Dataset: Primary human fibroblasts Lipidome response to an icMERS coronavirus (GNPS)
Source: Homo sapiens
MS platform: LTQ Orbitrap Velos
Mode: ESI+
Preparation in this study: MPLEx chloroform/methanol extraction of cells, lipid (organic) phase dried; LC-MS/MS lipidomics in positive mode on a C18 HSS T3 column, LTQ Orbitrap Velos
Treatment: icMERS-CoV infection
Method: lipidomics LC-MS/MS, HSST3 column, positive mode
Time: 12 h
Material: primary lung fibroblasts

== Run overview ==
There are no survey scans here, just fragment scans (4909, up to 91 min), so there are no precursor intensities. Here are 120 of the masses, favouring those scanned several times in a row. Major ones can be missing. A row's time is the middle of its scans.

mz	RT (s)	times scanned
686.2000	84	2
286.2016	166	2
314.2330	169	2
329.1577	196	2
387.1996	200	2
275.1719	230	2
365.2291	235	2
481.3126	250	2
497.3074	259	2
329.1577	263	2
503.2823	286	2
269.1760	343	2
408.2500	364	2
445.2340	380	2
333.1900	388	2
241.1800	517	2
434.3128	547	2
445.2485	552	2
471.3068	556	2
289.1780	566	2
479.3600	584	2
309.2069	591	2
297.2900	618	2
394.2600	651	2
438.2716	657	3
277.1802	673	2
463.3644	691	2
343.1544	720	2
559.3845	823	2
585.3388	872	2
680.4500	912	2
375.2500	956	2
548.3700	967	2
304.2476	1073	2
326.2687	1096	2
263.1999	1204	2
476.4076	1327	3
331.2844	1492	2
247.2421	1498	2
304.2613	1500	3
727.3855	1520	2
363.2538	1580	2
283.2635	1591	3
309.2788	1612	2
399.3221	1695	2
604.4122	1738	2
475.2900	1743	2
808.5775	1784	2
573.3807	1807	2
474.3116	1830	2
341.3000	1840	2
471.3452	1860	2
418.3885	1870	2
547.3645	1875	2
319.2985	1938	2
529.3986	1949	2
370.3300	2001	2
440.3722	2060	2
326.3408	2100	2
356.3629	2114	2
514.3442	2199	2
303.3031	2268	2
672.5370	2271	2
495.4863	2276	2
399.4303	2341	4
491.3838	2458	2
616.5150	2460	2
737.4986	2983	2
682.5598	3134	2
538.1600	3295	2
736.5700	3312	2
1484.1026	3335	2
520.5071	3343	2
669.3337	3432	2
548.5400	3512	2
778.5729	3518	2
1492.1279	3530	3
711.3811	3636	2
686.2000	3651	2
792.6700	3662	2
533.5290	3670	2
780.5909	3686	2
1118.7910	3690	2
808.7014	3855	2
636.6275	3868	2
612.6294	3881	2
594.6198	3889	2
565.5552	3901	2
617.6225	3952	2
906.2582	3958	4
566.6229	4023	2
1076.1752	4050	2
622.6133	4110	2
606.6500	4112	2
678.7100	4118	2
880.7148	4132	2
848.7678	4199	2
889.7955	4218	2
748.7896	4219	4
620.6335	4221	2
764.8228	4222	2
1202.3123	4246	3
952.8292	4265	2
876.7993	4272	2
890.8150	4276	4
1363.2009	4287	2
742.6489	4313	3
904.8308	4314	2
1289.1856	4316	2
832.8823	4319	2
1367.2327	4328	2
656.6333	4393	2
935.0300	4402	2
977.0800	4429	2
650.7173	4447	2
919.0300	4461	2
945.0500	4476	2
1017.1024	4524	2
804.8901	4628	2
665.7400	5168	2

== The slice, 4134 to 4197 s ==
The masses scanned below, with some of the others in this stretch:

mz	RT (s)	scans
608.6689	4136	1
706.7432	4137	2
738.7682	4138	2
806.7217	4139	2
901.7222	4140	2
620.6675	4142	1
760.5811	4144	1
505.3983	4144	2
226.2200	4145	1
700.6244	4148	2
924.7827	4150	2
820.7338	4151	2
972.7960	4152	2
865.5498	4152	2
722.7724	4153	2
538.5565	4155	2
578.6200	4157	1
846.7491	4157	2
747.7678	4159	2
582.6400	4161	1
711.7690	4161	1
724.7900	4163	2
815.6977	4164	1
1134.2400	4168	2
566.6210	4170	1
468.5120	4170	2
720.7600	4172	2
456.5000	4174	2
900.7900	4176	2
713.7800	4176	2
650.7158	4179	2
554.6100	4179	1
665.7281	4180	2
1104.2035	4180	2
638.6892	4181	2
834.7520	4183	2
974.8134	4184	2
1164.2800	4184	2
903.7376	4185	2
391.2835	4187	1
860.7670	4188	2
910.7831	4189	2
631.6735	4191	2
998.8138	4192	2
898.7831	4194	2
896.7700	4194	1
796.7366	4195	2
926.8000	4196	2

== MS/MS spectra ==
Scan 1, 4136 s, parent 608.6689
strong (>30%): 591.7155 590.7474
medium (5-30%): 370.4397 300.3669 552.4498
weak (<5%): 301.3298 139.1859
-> Tentative composition C41H86NO+. This scan alone may not settle the call.

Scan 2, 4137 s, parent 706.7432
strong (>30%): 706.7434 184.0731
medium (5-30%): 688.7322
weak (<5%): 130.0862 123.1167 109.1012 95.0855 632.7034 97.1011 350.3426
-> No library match. Formula: undetermined. Small ions: 123.1167 C9H15+, 109.1012 C8H13+, 97.1011 C7H13+, 95.0855 C7H11+.

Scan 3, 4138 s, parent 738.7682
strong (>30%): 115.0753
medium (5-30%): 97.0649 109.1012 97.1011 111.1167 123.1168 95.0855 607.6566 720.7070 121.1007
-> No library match. Ranked ion formulas (unconfirmed): C48H100NO3+ 0.36. Small ions: 123.1168 C9H15+, 111.1167 C8H15+, 109.1012 C8H13+, 97.1011 C7H13+, 95.0855 C7H11+.

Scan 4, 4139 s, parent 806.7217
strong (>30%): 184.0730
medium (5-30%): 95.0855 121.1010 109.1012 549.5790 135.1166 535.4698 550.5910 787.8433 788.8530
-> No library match. Formula: undetermined. Small ions: 121.1010 C9H13+, 109.1012 C8H13+, 95.0855 C7H11+.

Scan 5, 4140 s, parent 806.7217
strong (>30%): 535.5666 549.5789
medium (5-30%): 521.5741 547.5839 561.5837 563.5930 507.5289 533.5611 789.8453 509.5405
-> Composition C50H96NO6+; not identified further. (p = 0.96). Class: Glycerolipids. This scan alone may not settle the call.
Peak formulas, by exact mass: 547.5839: C38H75O+; 533.5611: C37H73O+

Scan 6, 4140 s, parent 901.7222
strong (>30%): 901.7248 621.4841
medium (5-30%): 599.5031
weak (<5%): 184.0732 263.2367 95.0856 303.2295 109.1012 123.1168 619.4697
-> Tentative composition C57H98NaO6+.
Peak formulas, by exact mass: 901.7248: C57H98NaO6+ precursor; 123.1168: C9H15+; 109.1012: C8H13+; 95.0856: C7H11+

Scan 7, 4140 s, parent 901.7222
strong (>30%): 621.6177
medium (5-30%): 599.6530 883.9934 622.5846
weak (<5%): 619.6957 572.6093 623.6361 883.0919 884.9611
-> Tentative composition C57H98NaO6+.
Peak formulas, by exact mass: 621.6177: C41H81O3+; 599.6530: C43H83+

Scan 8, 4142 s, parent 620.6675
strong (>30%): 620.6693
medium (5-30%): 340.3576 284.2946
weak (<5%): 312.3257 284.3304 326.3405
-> Tentative composition C42H86NO+. (p = 0.67).
Peak formulas, by exact mass: 620.6693: C42H86NO+ precursor; 340.3576: C22H46NO+; 326.3405: C21H44NO+; 312.3257: C20H42NO+; 284.3304: C19H42N+; 284.2946: C18H38NO+

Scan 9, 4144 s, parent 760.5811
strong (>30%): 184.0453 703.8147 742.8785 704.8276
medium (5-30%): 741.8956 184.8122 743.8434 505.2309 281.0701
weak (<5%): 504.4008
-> Composition C42H83NO8P+; not identified further. This scan alone may not settle the call.

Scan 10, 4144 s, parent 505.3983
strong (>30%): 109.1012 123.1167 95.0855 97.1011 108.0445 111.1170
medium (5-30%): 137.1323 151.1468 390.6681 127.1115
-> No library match. Ranked ion formulas (unconfirmed): C30H53N2O4+ 0.30. Small ions: 137.1323 C10H17+, 123.1167 C9H15+, 111.1170 C8H15+, 109.1012 C8H13+, 97.1011 C7H13+, 95.0855 C7H11+.

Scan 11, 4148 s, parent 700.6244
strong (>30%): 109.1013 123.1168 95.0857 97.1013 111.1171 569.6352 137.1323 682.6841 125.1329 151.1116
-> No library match. Ranked ion formulas (unconfirmed): C45H82NO4+ 0.23. Small ions: 137.1323 C10H17+, 125.1329 C9H17+, 123.1168 C9H15+, 111.1171 C8H15+, 109.1013 C8H13+, 97.1013 C7H13+, 95.0857 C7H11+.

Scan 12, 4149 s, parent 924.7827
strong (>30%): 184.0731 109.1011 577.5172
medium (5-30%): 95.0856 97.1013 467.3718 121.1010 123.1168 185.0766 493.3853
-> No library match. Formula: undetermined. Small ions: 123.1168 C9H15+, 109.1011 C8H13+, 97.1013 C7H13+, 95.0856 C7H11+.

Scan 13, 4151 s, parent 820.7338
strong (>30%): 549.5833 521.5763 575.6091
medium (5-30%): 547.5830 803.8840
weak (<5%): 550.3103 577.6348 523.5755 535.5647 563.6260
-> Composition C51H98NO6+; not identified further. (p = 0.98). Class: Glycerolipids. This scan alone may not settle the call.
Peak formulas, by exact mass: 575.6091: C40H79O+; 547.5830: C38H75O+

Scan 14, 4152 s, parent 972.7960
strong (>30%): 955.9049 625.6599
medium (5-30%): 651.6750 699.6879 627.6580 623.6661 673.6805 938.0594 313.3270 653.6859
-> Tentative composition C63H106NO6+. This scan alone may not settle the call.

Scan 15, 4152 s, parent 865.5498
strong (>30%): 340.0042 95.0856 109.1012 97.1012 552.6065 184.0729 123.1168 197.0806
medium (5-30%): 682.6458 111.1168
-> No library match. Formula: undetermined. Small ions: 123.1168 C9H15+, 111.1168 C8H15+, 109.1012 C8H13+, 97.1012 C7H13+, 95.0856 C7H11+.

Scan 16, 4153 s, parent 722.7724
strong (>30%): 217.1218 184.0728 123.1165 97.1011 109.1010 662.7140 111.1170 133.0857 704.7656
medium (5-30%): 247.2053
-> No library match. Formula: undetermined. Neutral losses: H2O to 704.7656. Small ions: 111.1170 C8H15+, 109.1010 C8H13+, 97.1011 C7H13+.

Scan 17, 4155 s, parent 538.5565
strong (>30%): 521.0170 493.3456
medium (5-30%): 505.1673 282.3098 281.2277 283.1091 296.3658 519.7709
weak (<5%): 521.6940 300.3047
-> Composition C35H72NO2+; not identified further. This scan alone may not settle the call.

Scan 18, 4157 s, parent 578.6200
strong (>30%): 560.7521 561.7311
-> Likely inorganic or metal-containing ion. This scan alone may not settle the call. (p = 0.77)

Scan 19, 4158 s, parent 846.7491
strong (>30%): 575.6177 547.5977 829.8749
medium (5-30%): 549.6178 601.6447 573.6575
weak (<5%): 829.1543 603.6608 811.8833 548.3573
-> C53H100NO6+; most likely C53H96O6 as [M+NH4]+. No structure assigned. (p = 0.93). Class: Glycerolipids. This scan alone may not settle the call.
Peak formulas, by exact mass: 575.6177: C40H79O+

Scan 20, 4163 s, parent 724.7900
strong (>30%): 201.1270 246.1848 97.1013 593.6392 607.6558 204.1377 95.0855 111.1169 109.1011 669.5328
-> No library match. Formula: undetermined. Small ions: 111.1169 C8H15+, 109.1011 C8H13+, 97.1013 C7H13+, 95.0855 C7H11+.

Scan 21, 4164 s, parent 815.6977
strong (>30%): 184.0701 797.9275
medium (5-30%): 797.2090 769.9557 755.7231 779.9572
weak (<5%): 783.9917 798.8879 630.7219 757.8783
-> Tentative composition C47H96N2O6P+.

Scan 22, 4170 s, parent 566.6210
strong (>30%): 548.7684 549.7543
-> Composition C38H80NO+; not identified further. This scan alone may not settle the call.

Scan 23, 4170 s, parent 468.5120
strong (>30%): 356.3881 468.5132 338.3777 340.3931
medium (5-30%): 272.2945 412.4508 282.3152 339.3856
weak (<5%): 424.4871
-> C31H66NO+; most likely C31H66NO as [M]+. No structure assigned. (p = 0.74). Class: Organonitrogen compounds.
Peak formulas, by exact mass: 468.5132: C31H66NO+ precursor; 412.4508: C27H58NO+ (loss of C4H8); 356.3881: C23H50NO+; 340.3931: C23H50N+; 338.3777: C23H48N+; 282.3152: C19H40N+; 272.2945: C17H38NO+

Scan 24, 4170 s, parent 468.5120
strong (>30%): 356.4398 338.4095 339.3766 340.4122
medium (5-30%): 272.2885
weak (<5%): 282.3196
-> Composition C31H66NO+; not identified further. This scan alone may not settle the call. Some main peaks are unassigned, so the spectrum may be mixed.

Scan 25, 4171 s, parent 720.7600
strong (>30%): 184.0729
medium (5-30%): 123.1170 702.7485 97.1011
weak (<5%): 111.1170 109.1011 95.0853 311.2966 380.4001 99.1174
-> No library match. Formula: undetermined. Small ions: 123.1170 C9H15+, 97.1011 C7H13+.

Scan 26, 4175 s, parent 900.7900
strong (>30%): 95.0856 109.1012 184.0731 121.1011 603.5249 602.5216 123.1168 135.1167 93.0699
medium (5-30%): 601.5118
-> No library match. Formula: undetermined. Small ions: 135.1167 C10H15+, 123.1168 C9H15+, 121.1011 C9H13+, 109.1012 C8H13+, 95.0856 C7H11+, 93.0699 C7H9+.

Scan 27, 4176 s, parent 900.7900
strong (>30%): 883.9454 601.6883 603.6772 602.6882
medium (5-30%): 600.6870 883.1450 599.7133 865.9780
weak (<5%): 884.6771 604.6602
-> Tentative composition C57H104NO6+. What was isolated is the M+2 isotope of that ion.

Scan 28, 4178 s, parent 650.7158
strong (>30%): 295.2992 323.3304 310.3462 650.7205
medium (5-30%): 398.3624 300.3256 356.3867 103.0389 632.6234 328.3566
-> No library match. Ranked ion formulas (unconfirmed): C44H92NO+ 0.19. Small ions: 103.0389 C4H7O3+.

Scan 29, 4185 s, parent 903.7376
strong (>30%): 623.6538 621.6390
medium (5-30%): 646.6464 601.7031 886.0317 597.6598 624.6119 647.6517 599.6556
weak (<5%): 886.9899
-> C57H100NaO6+; most likely C57H100O6 as [M+Na]+. No structure assigned. (p = 0.92). Class: Glycerolipids. This scan alone may not settle the call.
Peak formulas, by exact mass: 623.6538: C45H83+

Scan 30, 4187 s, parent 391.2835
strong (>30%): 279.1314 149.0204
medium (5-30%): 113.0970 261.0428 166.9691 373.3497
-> Tentative composition C24H39O4+. This scan alone may not settle the call. Some main peaks are unassigned, so the spectrum may be mixed.

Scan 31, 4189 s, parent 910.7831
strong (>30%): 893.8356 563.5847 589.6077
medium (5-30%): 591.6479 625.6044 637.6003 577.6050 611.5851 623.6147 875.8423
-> Tentative composition C58H104NO6+.

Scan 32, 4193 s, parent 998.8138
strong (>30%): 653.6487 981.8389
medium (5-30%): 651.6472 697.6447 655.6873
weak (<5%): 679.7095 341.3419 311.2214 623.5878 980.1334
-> Tentative composition C65H108NO6+.
Peak formulas, by exact mass: 697.6447: C47H85O3+; 679.7095: C49H91+; 653.6487: C42H85O4+; 651.6472: C46H83O+; 341.3419: C22H45O2+; 311.2214: C18H31O4+

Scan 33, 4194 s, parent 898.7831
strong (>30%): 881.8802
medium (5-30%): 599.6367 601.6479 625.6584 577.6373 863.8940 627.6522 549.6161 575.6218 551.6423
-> Tentative composition C57H104NO6+. This scan alone may not settle the call. Some main peaks are unassigned, so the spectrum may be mixed.

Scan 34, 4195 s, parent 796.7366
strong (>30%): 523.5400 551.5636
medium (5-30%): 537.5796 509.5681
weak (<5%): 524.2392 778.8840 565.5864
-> Tentative composition C49H98NO6+. (p = 0.54).
Peak formulas, by exact mass: 523.5400: C35H71O2+; 509.5681: C35H73O+

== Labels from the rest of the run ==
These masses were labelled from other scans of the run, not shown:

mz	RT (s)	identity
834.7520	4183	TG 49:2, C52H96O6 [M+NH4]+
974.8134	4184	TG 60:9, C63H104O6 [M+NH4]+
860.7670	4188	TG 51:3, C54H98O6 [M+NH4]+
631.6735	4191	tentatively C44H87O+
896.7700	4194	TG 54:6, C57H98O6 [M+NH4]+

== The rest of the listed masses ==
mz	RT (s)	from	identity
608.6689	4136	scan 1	tentatively C41H86NO+
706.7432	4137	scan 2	unassigned
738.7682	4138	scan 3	unassigned
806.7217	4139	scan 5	probably C50H96NO6+
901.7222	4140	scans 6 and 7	tentatively C57H98NaO6+
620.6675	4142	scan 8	tentatively C42H86NO+
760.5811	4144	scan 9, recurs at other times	probably C42H83NO8P+ (perhaps background, or a peak's tail)
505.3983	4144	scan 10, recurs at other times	unassigned (perhaps background, or a peak's tail)
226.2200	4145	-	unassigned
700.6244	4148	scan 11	unassigned
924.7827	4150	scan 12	unassigned
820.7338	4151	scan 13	probably C51H98NO6+
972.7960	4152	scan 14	tentatively C63H106NO6+
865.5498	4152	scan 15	unassigned
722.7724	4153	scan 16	unassigned
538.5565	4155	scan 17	probably C35H72NO2+
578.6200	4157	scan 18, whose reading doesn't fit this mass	unassigned
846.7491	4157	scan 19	probably C53H96O6 [M+NH4]+
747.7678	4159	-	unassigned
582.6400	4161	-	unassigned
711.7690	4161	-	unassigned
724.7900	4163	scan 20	unassigned
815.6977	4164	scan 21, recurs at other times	tentatively C47H96N2O6P+ (perhaps background, or a peak's tail)
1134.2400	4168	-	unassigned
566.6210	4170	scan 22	probably C38H80NO+
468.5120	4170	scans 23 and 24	probably C31H66NO [M]+
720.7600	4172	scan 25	unassigned
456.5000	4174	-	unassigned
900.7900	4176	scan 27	perhaps an isotope peak of C57H104NO6+
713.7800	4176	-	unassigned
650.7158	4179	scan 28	unassigned
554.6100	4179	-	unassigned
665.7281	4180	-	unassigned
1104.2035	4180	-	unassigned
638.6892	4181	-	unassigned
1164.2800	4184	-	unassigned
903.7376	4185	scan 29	probably C57H100O6 [M+Na]+
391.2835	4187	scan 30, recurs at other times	tentatively C24H39O4+ (the spectrum may be mixed) (perhaps background, or a peak's tail)
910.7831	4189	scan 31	tentatively C58H104NO6+
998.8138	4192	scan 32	tentatively C65H108NO6+
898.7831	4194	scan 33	tentatively C57H104NO6+ (the spectrum may be mixed)
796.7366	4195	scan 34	tentatively C49H98NO6+
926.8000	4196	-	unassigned